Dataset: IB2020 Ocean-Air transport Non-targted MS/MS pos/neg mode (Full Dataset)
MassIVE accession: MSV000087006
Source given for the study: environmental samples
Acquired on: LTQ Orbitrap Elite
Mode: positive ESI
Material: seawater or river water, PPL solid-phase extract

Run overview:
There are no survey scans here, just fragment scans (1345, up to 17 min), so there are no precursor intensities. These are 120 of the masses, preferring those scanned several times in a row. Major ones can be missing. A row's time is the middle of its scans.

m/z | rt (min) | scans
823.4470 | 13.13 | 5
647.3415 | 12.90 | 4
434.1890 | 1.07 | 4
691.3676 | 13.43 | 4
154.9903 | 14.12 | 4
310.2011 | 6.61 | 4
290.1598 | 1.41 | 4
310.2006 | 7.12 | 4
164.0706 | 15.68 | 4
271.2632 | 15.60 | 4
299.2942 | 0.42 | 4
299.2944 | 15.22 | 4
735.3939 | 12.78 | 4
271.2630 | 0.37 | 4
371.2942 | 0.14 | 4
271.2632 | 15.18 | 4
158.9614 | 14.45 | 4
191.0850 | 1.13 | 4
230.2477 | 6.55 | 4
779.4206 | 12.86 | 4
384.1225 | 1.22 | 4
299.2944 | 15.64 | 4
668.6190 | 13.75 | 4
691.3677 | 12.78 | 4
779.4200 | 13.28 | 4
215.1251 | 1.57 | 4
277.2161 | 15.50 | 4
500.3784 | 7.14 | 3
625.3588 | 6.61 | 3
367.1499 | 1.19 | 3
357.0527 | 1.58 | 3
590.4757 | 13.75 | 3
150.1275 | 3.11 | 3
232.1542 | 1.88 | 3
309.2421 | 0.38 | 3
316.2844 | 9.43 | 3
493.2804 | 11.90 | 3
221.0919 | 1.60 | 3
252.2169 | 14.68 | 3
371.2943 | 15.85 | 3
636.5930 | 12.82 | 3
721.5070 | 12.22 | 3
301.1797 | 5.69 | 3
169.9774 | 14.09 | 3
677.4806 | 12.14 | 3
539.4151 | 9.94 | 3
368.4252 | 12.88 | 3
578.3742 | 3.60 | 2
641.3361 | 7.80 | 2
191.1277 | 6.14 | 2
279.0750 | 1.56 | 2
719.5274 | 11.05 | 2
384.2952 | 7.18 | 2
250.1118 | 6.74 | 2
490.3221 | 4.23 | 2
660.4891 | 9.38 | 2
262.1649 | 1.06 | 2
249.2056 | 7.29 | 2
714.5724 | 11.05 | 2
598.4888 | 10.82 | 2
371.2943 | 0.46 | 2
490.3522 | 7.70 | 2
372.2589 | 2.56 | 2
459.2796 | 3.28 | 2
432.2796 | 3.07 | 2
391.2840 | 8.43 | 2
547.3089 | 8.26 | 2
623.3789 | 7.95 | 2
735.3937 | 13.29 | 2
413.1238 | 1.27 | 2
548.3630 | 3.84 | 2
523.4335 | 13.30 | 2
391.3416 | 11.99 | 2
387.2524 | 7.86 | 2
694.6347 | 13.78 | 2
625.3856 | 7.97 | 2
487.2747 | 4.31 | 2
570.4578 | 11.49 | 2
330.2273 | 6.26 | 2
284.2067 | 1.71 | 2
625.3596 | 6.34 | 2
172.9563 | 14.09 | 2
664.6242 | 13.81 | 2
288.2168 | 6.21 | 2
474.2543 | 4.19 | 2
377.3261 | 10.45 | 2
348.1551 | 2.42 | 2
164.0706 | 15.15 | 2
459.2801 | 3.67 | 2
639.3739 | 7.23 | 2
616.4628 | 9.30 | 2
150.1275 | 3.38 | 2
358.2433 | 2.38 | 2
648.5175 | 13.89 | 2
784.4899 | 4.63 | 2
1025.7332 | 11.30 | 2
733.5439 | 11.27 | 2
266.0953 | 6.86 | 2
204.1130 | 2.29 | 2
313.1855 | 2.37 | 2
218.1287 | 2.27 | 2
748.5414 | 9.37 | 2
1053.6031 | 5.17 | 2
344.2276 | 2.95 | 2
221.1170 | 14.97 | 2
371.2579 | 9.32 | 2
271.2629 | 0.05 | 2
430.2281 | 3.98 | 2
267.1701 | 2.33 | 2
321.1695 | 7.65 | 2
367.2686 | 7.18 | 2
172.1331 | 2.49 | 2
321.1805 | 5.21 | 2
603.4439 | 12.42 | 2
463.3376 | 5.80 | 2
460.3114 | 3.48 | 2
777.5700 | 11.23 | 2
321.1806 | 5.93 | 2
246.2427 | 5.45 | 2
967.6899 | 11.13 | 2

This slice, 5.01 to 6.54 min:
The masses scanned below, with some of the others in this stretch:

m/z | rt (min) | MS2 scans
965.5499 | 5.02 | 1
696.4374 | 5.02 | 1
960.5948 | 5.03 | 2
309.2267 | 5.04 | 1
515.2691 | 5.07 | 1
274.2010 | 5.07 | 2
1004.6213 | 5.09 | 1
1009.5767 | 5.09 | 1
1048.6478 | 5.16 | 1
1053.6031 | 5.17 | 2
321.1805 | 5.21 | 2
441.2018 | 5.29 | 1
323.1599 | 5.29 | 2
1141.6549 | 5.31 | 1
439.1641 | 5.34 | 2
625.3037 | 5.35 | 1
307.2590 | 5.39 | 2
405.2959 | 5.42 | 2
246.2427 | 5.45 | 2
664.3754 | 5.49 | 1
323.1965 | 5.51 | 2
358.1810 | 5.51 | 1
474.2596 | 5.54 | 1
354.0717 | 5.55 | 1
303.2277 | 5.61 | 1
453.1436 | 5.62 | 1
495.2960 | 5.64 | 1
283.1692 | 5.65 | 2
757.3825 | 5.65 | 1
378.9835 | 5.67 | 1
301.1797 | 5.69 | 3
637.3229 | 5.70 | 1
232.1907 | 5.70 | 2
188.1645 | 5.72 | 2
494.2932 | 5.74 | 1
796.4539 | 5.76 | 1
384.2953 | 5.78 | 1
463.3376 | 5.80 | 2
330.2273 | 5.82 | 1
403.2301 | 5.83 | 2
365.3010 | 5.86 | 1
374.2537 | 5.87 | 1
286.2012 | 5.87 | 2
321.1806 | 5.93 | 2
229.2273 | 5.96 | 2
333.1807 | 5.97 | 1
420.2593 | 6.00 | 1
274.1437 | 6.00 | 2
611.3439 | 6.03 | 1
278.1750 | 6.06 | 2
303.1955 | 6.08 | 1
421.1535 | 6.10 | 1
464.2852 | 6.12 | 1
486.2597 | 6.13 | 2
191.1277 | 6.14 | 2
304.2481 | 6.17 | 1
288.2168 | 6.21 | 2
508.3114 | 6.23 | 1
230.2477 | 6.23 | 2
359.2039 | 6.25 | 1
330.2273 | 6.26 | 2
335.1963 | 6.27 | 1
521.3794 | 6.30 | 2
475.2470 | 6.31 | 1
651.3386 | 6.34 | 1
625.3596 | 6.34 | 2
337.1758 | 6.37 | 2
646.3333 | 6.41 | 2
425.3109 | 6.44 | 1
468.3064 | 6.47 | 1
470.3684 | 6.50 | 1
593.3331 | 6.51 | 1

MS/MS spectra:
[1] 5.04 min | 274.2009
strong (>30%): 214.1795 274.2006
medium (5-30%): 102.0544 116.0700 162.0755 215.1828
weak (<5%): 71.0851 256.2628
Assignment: Likely formula C14H27NO4 ([M+H]+, ion C14H28NO4+). (p = 0.97). Class: Carboxylic acids and derivatives.
Structure candidates for C14H27NO4 [M+H]+, most likely first: 3-[2-carboxyethyl(octyl)amino]propanoic acid, CCCCCCCCN(CCC(=O)O)CCC(=O)O (0.36); 3-[2-carboxyethyl(2-ethylhexyl)amino]propanoic acid, CCCCC(CC)CN(CCC(=O)O)CCC(=O)O (0.18); something else (0.46)
Peaks: m/z 102.0544 C4H8NO2+; m/z 116.0700 C5H10NO2+; m/z 162.0755 C6H12NO4+; m/z 214.1795 C12H24NO2+; m/z 274.2006 C14H28NO4+ (precursor)

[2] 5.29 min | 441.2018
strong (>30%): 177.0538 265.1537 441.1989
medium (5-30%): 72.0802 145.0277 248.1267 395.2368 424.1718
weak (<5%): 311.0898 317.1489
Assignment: Likely formula C24H28N2O6 ([M+H]+, ion C24H29N2O6+). (p = 0.98). Class: Cinnamic acids and derivatives.
Peaks: m/z 72.0802 C4H10N+; m/z 145.0277 C9H5O2+; m/z 177.0538 C10H9O3+; m/z 248.1267 C14H18NO3+; m/z 265.1537 C14H21N2O3+; m/z 317.1489 C17H21N2O4+; m/z 441.1989 C24H29N2O6+ (precursor)

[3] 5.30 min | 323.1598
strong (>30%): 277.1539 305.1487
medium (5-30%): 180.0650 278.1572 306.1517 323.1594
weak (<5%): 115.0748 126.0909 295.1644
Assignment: Likely formula C16H22N2O5 ([M+H]+, ion C16H23N2O5+). (p = 0.89).
Peaks: m/z 180.0650 C9H10NO3+; m/z 277.1539 C15H21N2O3+; m/z 305.1487 C16H21N2O4+; m/z 323.1594 C16H23N2O5+ (precursor)

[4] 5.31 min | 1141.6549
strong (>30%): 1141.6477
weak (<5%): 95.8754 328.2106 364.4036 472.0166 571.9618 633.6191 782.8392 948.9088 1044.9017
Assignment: Best ion formula, uncertain: C50H102NaO26+. This ion alone may not settle the call.

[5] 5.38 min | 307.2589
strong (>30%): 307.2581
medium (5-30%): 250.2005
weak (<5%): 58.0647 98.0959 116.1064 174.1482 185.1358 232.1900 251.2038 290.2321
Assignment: Ion formula C15H35N2O4+; adduct and structure open. (p = 0.99).
Peaks: m/z 58.0647 C3H8N+; m/z 98.0959 C6H12N+; m/z 116.1064 C6H14NO+; m/z 174.1482 C9H20NO2+; m/z 232.1900 C12H26NO3+; m/z 250.2005 C12H28NO4+; m/z 290.2321 C15H32NO4+; m/z 307.2581 C15H35N2O4+ (precursor)

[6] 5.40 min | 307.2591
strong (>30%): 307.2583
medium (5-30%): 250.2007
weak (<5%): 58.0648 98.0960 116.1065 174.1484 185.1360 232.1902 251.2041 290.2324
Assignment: Ion formula C15H35N2O4+; adduct and structure open. (p = 0.99).
Peaks: m/z 58.0648 C3H8N+; m/z 98.0960 C6H12N+; m/z 116.1065 C6H14NO+; m/z 174.1484 C9H20NO2+; m/z 232.1902 C12H26NO3+; m/z 250.2007 C12H28NO4+; m/z 307.2583 C15H35N2O4+ (precursor)

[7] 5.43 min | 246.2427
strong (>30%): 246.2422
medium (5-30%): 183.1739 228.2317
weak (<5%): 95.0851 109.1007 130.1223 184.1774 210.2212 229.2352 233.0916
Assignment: Ion formula C14H32NO2+; adduct and structure open. (p = 0.96).
Peaks: m/z 95.0851 C7H11+; m/z 109.1007 C8H13+; m/z 130.1223 C7H16NO+; m/z 183.1739 C12H23O+; m/z 210.2212 C14H28N+; m/z 228.2317 C14H30NO+; m/z 246.2422 C14H32NO2+ (precursor)

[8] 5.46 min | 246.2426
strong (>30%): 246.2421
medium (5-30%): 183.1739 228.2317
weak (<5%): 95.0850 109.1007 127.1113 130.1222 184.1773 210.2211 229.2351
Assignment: Ion formula C14H32NO2+; adduct and structure open. (p = 0.97).
Peaks: m/z 95.0850 C7H11+; m/z 109.1007 C8H13+; m/z 127.1113 C8H15O+; m/z 130.1222 C7H16NO+; m/z 183.1739 C12H23O+; m/z 210.2211 C14H28N+; m/z 228.2317 C14H30NO+; m/z 246.2421 C14H32NO2+ (precursor)

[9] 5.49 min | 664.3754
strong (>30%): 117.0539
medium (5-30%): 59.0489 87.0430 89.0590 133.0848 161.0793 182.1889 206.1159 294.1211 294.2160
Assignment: Likely formula C28H54O16 ([M+NH4]+, ion C28H58NO16+). (p = 0.95). Class: Carboxylic acids and derivatives.
Structure candidates for C28H54O16 [M+NH4]+, most likely first: COC(=O)COCCOCCOCCOCCOCCOCCOCCOCCOCCOCCOCCOCC(=O)OC (0.46); O=C(O)CCOCCOCCOCCOCCOCCOCCOCCOCCOCCOCCOCCOCCC(=O)O (0.20); something else (0.34)
Peaks: m/z 59.0489 C3H7O+; m/z 87.0430 C4H7O2+; m/z 89.0590 C4H9O2+; m/z 117.0539 C5H9O3+; m/z 133.0848 C6H13O3+; m/z 161.0793 C7H13O4+; m/z 182.1889 C12H24N+; m/z 206.1159 C12H16NO2+

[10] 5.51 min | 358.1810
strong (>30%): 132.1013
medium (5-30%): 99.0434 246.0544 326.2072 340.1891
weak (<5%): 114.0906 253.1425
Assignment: Tentative formulas, best first: C21H25FNO3+, score 0.69; C24H24NO2+, score 0.12. If C21H25FNO3+: assigned product ions: 246.0544 C13H9FNO3+, 132.1013 C6H14NO2+, 99.0434 C5H7O2+. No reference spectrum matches.

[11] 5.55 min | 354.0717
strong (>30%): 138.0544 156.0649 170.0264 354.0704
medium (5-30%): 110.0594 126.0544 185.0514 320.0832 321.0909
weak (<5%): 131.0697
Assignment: [M+H]+ of C15H13F2N3O3S. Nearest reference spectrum 4'-O-Demethyl pantoprazole sulfide, COc1c(CSc2nc3ccc(OC(F)F)cc3[nH]2)[nH]ccc1=O; the fit is partial, so an isomer is as likely.
Peaks: m/z 110.0594 C6H8NO+; m/z 126.0544 C6H8NO2+; m/z 138.0544 C7H8NO2+; m/z 185.0514 C8H7F2N2O+; m/z 320.0832 C15H12F2N3O3+; m/z 321.0909 C15H13F2N3O3+•; m/z 354.0704 C15H14F2N3O3S+ (precursor)

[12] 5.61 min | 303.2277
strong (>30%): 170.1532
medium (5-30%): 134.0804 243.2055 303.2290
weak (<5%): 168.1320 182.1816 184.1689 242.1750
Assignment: Likely formula C15H30N2O4 ([M+H]+, ion C15H31N2O4+). (p = 0.81).
Structure candidates for C15H30N2O4 [M+H]+, most likely first: CCCCCCCC(=O)NCCN(CCO)CCC(=O)O (0.11); CCCCCCCC(=O)NCCN(CCO)C(C)C(=O)O (0.03); something else (0.86)
Peaks: m/z 134.0804 C5H12NO3+; m/z 170.1532 C10H20NO+; m/z 243.2055 C13H27N2O2+; m/z 303.2290 C15H31N2O4+ (precursor)

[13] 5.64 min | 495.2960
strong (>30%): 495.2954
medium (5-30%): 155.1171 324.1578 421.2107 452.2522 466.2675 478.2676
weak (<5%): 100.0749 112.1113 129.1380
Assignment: Likely formula C28H38N4O4 ([M+H]+, ion C28H39N4O4+). (p = 0.89).
Structure candidates for C28H38N4O4 [M+H]+, most likely first: O=C1CC2NCCCNCCCCN(CCCN1)C(=O)CCc1ccc(O)c(c1)Oc1ccc2cc1 (in silico) (0.11); O=C1CC(c2ccc(O)cc2)NCCCNCCCCN(C(=O)C=Cc2ccc(O)cc2)CCCN1 (0.04); O=C1CC2NCCCNCCCCN(CCCN1)C(=O)C(Cc1ccc(O)cc1)c1cc2ccc1O (in silico) (0.03); something else (0.82)
Peaks: m/z 100.0749 C5H10NO+; m/z 112.1113 C7H14N+; m/z 129.1380 C7H17N2+; m/z 155.1171 C8H15N2O+; m/z 324.1578 C20H22NO3+; m/z 421.2107 C25H29N2O4+; m/z 452.2522 C26H34N3O4+; m/z 466.2675 C27H36N3O4+; m/z 478.2676 C28H36N3O4+; m/z 495.2954 C28H39N4O4+ (precursor)

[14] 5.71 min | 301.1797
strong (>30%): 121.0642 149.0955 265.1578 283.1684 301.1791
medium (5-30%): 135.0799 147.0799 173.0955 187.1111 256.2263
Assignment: Likely formula C19H24O3 ([M+H]+, ion C19H25O3+). (p = 1.00). Class: Steroids and steroid derivatives.
Structure candidates for C19H24O3 [M+H]+, most likely first: CC12C=CC(=O)C=C1CCC1C2C(O)CC2(C)C(=O)CCC12 (0.15); CC12C=CC(=O)CC1=CC(O)C1C2CCC2(C)C(=O)CCC12 (0.04); CC12C=CC(=O)C=C1CCC1C2CC(O)C2(C)C(=O)CCC12 (0.03); 14-Hydroxyandrosta-1,4-diene-3,17-dione, CC12C=CC(=O)C=C1CCC1C2CCC2(C)C(=O)CCC12O (0.03); something else (0.75)
Peaks: m/z 121.0642 C8H9O+; m/z 135.0799 C9H11O+; m/z 147.0799 C10H11O+; m/z 149.0955 C10H13O+; m/z 173.0955 C12H13O+; m/z 187.1111 C13H15O+; m/z 265.1578 C19H21O+; m/z 283.1684 C19H23O2+; m/z 301.1791 C19H25O3+ (precursor)

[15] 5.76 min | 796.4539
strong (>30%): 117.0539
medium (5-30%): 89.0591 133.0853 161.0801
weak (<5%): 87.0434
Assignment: Likely formula C34H66O19 ([M+NH4]+, ion C34H70NO19+). (p = 0.95). Class: Carboxylic acids and derivatives.
Structure candidates for C34H66O19 [M+NH4]+, most likely first: COC(=O)COCCOCCOCCOCCOCCOCCOCCOCCOCCOCCOCCOCCOCCOCCOCC(=O)OC (0.49); O=C(O)CCOCCOCCOCCOCCOCCOCCOCCOCCOCCOCCOCCOCCOCCOCCOCCC(=O)O (0.13); something else (0.38)
Peaks: m/z 89.0591 C4H9O2+; m/z 117.0539 C5H9O3+; m/z 133.0853 C6H13O3+; m/z 161.0801 C7H13O4+

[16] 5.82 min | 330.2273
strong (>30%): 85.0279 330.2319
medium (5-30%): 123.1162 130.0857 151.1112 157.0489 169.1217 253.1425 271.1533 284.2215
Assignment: Level 3: CAR 10:1;O | C17H31NO5 | [M+H]+.
Peaks: m/z 85.0279 C4H5O2+; m/z 123.1162 C9H15+; m/z 130.0857 C6H12NO2+; m/z 151.1112 C10H15O+; m/z 157.0489 C7H9O4+; m/z 169.1217 C10H17O2+; m/z 253.1425 C14H21O4+; m/z 271.1533 C14H23O5+; m/z 284.2215 C16H30NO3+

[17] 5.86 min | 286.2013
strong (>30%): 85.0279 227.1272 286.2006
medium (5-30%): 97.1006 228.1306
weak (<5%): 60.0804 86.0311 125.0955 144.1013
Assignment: Ion formula C15H28NO4+; adduct and structure open. (p = 1.00). Class: Fatty Acyls.
Peaks: m/z 60.0804 C3H10N+; m/z 85.0279 C4H5O2+; m/z 97.1006 C7H13+; m/z 125.0955 C8H13O+; m/z 144.1013 C7H14NO2+; m/z 227.1272 C12H19O4+; m/z 286.2006 C15H28NO4+ (precursor)

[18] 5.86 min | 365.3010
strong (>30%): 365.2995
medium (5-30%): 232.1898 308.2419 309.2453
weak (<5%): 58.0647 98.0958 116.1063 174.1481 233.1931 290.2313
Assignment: Small ions: 174.1481 C9H20NO2+, 116.1063 C6H14NO+, 98.0958 C6H12N+, 58.0647 C3H8N+. Formula: undetermined. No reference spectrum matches.

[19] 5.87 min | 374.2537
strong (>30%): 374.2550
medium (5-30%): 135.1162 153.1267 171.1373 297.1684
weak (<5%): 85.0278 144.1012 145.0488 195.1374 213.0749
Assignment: Tentative formulas, best first: C19H36NO6+, score 0.77. If C19H36NO6+: assigned ions: 297.1684 C16H25O5+, 195.1374 C12H19O2+, 171.1373 C10H19O2+, 153.1267 C10H17O+, 145.0488 C6H9O4+, 144.1012 C7H14NO2+, 135.1162 C10H15+, 85.0278 C4H5O2+. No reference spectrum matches.

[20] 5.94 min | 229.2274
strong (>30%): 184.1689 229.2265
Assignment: Likely formula C13H28N2O ([M+H]+, ion C13H29N2O+). (p = 0.93).
Structure candidates for C13H28N2O [M+H]+, most likely first: N-[3-(dimethylamino)propyl]octanamide, CCCCCCCC(=O)NCCCN(C)C (0.08); N-[2-(dimethylamino)ethyl]nonanamide, CCCCCCCCC(=O)NCCN(C)C (0.05); something else (0.87)
Peaks: m/z 184.1689 C11H22NO+; m/z 229.2265 C13H29N2O+ (precursor)

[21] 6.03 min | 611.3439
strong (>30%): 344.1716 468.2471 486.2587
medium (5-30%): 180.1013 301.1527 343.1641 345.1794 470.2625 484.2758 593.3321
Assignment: Likely formula C33H46N4O7 ([M+H]+, ion C33H47N4O7+). (p = 0.95). Class: Tetrapyrroles and derivatives.
Structure candidates for C33H46N4O7 [M+H]+, most likely first: CCC1C(C=C2NC(Cc3[nH]c(CC4NC(=O)C(C(C)O)=C4C)c(C)c3CCC(=O)O)=C(CCC(=O)O)C2C)NC(=O)C1C (0.07); CC=C1C(O)NC(Cc2[nH]c(C=c3[nH]c(=C(O)C4NC(=O)C(C)C4CC)c(C)c3CCC(=O)O)c(CCC(=O)O)c2C)C1C (0.05); something else (0.88)
Peaks: m/z 180.1013 C10H14NO2+; m/z 301.1527 C17H21N2O3+; m/z 343.1641 C19H23N2O4+; m/z 344.1716 C19H24N2O4+•; m/z 345.1794 C19H25N2O4+; m/z 468.2471 C26H34N3O5+; m/z 470.2625 C26H36N3O5+; m/z 593.3321 C33H45N4O6+

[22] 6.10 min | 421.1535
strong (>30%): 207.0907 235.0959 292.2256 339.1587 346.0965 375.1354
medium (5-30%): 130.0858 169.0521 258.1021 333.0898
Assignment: Likely Losartan Carboxaldehyde, CCCCc1nc(Cl)c(C=O)n1Cc1ccc(-c2ccccc2-c2nn[nH]n2)cc1 or a close isomer (C22H21ClN6O, [M+H]+). (p = 0.83). Class: Azoles.
Structure candidates for C22H21ClN6O [M+H]+, most likely first: Losartan Carboxaldehyde, CCCCc1nc(Cl)c(C=O)n1Cc1ccc(-c2ccccc2-c2nn[nH]n2)cc1 (0.49); something else (0.51)
Peaks: m/z 169.0521 C8H10ClN2+; m/z 207.0907 C14H11N2+; m/z 235.0959 C14H11N4+; m/z 258.1021 C17H12N3+; m/z 339.1587 C22H19N4+; m/z 346.0965 C20H15ClN4+•

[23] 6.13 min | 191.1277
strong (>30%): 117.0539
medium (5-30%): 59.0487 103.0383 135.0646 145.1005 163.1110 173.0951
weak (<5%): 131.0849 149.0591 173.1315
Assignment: Likely formula C9H18O4 ([M+H]+, ion C9H19O4+). (p = 0.94).
Peaks: m/z 59.0487 C3H7O+; m/z 103.0383 C4H7O3+; m/z 117.0539 C5H9O3+; m/z 135.0646 C5H11O4+

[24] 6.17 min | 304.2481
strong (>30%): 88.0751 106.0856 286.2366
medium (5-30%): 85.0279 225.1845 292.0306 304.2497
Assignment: Likely formula C16H33NO4 ([M+H]+, ion C16H34NO4+). (p = 0.99). Class: Fatty Acyls.
Structure candidates for C16H33NO4 [M+H]+, most likely first: O=C(CCCCCCCCCCCO)N(CCO)CCO (in silico) (0.11); O=C(CCCCCCCCCCCO)OCCNCCO (in silico) (0.03); something else (0.86)
Peaks: m/z 85.0279 C4H5O2+; m/z 88.0751 C4H10NO+; m/z 106.0856 C4H12NO2+; m/z 225.1845 C14H25O2+; m/z 286.2366 C16H32NO3+; m/z 304.2497 C16H34NO4+ (precursor)

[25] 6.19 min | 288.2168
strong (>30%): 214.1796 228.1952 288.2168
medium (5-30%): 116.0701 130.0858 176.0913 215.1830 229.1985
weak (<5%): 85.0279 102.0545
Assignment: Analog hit: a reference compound | CCCCCCCCCNC(CC(=O)O)C(=O)O | [M+H]+ | delta +28.0313 | +C2H4. Formula C15H29NO4, [M+H]+. Treat the relationship as a lead only.
Peaks: m/z 102.0545 C4H8NO2+; m/z 116.0701 C5H10NO2+; m/z 130.0858 C6H12NO2+; m/z 214.1796 C12H24NO2+; m/z 228.1952 C13H26NO2+; m/z 288.2168 C15H30NO4+ (precursor)

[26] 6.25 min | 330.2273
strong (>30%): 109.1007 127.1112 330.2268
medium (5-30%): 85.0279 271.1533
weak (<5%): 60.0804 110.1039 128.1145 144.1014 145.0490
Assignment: Ion formula C17H32NO5+; adduct and structure open. (p = 1.00).
Peaks: m/z 60.0804 C3H10N+; m/z 85.0279 C4H5O2+; m/z 109.1007 C8H13+; m/z 127.1112 C8H15O+; m/z 144.1014 C7H14NO2+; m/z 145.0490 C6H9O4+; m/z 271.1533 C14H23O5+; m/z 330.2268 C17H32NO5+ (precursor)

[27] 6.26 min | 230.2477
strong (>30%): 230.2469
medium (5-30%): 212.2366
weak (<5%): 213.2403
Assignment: Likely formula C14H31NO ([M+H]+, ion C14H32NO+). (p = 0.97).
Peaks: m/z 212.2366 C14H30N+; m/z 230.2469 C14H32NO+ (precursor)

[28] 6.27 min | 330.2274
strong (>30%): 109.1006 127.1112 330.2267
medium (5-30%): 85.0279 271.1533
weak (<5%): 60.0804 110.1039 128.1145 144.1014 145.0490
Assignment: Ion formula C17H32NO5+; adduct and structure open. (p = 1.00).
Peaks: m/z 60.0804 C3H10N+; m/z 85.0279 C4H5O2+; m/z 109.1006 C8H13+; m/z 127.1112 C8H15O+; m/z 144.1014 C7H14NO2+; m/z 145.0490 C6H9O4+; m/z 271.1533 C14H23O5+; m/z 330.2267 C17H32NO5+ (precursor)

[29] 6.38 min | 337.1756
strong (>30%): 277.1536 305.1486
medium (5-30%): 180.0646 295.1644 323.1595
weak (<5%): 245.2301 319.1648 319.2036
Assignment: Best ion formula, uncertain: C17H25N2O5+. (p = 0.77).
Peaks: m/z 180.0646 C9H10NO3+; m/z 277.1536 C15H21N2O3+; m/z 295.1644 C15H23N2O4+; m/z 305.1486 C16H21N2O4+; m/z 323.1595 C16H23N2O5+

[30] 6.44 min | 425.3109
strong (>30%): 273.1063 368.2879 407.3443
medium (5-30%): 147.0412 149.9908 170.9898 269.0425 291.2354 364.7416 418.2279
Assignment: Ion formula C21H45O8+; adduct and structure open. This scan alone may not settle the call.

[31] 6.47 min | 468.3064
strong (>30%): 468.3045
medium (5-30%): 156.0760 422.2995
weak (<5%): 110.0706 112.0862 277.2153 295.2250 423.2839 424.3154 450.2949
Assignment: Likely formula C24H41N3O6 ([M+H]+, ion C24H42N3O6+). (p = 0.91).
Peaks: m/z 110.0706 C5H8N3+; m/z 112.0862 C5H10N3+; m/z 156.0760 C6H10N3O2+; m/z 277.2153 C18H29O2+; m/z 295.2250 C18H31O3+; m/z 422.2995 C23H40N3O4+; m/z 423.2839 C23H39N2O5+; m/z 424.3154 C23H42N3O4+; m/z 450.2949 C24H40N3O5+; m/z 468.3045 C24H42N3O6+ (precursor)

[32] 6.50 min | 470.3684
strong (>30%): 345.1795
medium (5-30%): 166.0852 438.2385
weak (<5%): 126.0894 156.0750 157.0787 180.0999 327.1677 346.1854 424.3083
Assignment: Ion formula C23H52NO8+; adduct and structure open. This scan alone may not settle the call.

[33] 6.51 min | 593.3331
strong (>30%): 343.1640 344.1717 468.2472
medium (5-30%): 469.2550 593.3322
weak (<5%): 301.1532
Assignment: Likely formula C33H44N4O6 ([M+H]+, ion C33H45N4O6+). (p = 0.73). Class: Tetrapyrroles and derivatives.
Structure candidates for C33H44N4O6 [M+H]+, most likely first: CCC1=C(C)C(Cc2[nH]c(C=C3N=C(CC4NC(=O)C(C)C4CC)C(C)=C3CCC(=O)O)c(CCC(=O)O)c2C)NC1=O (in silico) (0.16); something else (0.84)
Peaks: m/z 343.1640 C19H23N2O4+; m/z 344.1717 C19H24N2O4+•; m/z 468.2472 C26H34N3O5+; m/z 593.3322 C33H45N4O6+ (precursor)

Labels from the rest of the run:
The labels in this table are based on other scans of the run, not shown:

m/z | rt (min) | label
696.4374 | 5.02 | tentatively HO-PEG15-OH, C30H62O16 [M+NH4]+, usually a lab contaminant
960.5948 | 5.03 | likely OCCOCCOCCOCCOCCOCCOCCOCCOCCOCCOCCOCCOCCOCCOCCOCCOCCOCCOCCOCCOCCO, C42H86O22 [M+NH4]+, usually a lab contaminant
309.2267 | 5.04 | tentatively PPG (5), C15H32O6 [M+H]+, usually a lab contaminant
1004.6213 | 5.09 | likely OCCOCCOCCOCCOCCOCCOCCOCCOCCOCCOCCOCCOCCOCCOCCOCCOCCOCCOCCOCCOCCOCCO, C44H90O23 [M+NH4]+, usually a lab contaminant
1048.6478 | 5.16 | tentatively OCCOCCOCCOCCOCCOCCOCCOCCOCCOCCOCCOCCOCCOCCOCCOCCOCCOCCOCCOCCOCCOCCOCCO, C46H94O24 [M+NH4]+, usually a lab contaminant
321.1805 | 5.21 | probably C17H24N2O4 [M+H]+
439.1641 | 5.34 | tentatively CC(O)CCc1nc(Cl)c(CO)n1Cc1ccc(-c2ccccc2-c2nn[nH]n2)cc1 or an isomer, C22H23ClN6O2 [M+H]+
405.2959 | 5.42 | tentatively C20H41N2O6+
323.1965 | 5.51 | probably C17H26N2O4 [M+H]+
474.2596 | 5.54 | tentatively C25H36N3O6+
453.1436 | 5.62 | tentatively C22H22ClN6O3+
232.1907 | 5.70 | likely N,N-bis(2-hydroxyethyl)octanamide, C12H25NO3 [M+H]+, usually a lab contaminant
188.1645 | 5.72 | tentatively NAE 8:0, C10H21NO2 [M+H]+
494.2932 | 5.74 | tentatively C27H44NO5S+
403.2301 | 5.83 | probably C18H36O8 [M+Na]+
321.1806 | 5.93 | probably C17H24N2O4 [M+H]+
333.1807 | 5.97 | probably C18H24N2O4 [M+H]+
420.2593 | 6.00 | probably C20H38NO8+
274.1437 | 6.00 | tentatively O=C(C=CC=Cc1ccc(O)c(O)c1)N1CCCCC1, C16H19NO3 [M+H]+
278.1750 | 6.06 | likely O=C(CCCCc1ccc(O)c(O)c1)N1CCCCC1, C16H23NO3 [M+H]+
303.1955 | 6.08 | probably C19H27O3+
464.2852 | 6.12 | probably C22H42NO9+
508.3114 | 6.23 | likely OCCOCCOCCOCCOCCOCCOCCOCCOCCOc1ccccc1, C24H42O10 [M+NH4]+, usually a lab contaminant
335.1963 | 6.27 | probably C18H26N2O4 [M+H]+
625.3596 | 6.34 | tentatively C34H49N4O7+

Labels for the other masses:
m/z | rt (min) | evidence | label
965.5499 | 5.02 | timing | probably [M+Na]+ of the molecule that gives 960.5948 (C42H86O22), usually a lab contaminant
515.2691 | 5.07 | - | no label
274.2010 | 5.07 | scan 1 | probably C14H27NO4 [M+H]+
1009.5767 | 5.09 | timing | probably [M+Na]+ of the molecule that gives 1004.6213 (C44H90O23), usually a lab contaminant
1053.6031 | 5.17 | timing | probably [M+Na]+ of the molecule that gives 1048.6478 (C46H94O24), usually a lab contaminant
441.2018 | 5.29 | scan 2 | probably C24H28N2O6 [M+H]+
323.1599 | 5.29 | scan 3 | probably C16H22N2O5 [M+H]+
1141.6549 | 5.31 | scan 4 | tentatively C50H102NaO26+, in a PEG-type series, so probably a contaminant
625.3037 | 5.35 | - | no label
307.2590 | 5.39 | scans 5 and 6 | C15H35N2O4+
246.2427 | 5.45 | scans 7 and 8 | C14H32NO2+
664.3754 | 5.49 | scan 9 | probably C28H54O16 [M+NH4]+
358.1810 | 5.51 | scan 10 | no label
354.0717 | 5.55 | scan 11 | tentatively 4'-O-Demethyl pantoprazole sulfide or an isomer, C15H13F2N3O3S [M+H]+
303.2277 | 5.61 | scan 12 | probably C15H30N2O4 [M+H]+
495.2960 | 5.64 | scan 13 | probably C28H38N4O4 [M+H]+
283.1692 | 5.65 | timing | probably [M+H-H2O]+ of the molecule that gives 301.1797 (C19H24O3)
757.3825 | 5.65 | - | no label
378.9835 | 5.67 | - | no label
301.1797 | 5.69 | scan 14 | probably C19H24O3 [M+H]+
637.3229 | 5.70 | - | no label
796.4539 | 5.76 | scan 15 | probably C34H66O19 [M+NH4]+
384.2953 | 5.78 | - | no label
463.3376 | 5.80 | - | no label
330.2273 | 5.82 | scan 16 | CAR 10:1;O, C17H31NO5 [M+H]+
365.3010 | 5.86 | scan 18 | no label
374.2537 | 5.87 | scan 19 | no label
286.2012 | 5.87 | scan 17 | C15H28NO4+
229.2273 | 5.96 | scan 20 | probably C13H28N2O [M+H]+
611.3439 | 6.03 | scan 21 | probably C33H46N4O7 [M+H]+
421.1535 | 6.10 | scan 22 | likely Losartan Carboxaldehyde or an isomer, C22H21ClN6O [M+H]+
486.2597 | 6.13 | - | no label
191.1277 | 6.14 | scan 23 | probably C9H18O4 [M+H]+
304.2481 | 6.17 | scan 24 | probably C16H33NO4 [M+H]+
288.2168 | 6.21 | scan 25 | probably C15H29NO4 [M+H]+
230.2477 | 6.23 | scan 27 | probably C14H31NO [M+H]+
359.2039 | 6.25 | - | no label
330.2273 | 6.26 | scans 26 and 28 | C17H32NO5+
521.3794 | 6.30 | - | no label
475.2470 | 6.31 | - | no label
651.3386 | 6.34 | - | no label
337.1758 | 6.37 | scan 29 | tentatively C17H25N2O5+
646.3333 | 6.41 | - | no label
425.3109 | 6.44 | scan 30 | probably C21H45O8+
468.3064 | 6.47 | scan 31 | probably C24H41N3O6 [M+H]+
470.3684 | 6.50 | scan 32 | probably C23H52NO8+
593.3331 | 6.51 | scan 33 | probably C33H44N4O6 [M+H]+

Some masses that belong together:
- At 5.03 min, 2 masses probably come from one molecule, likely OCCOCCOCCOCCOCCOCCOCCOCCOCCOCCOCCOCCOCCOCCOCCOCCOCCOCCOCCOCCOCCO (C42H86O22), usually a lab contaminant: 960.5948 [M+NH4]+ and 965.5499 [M+Na]+.
- At 5.09 min, 2 masses probably come from one molecule, likely OCCOCCOCCOCCOCCOCCOCCOCCOCCOCCOCCOCCOCCOCCOCCOCCOCCOCCOCCOCCOCCOCCO (C44H90O23), usually a lab contaminant: 1004.6213 [M+NH4]+ and 1009.5767 [M+Na]+.
- At 5.16 min, 2 masses probably come from one molecule, tentatively OCCOCCOCCOCCOCCOCCOCCOCCOCCOCCOCCOCCOCCOCCOCCOCCOCCOCCOCCOCCOCCOCCOCCO (C46H94O24), usually a lab contaminant: 1048.6478 [M+NH4]+ and 1053.6031 [M+Na]+.
- At 5.69 min, 2 masses probably come from one molecule, C19H24O3: 301.1797 [M+H]+ and 283.1692 [M+H-H2O]+.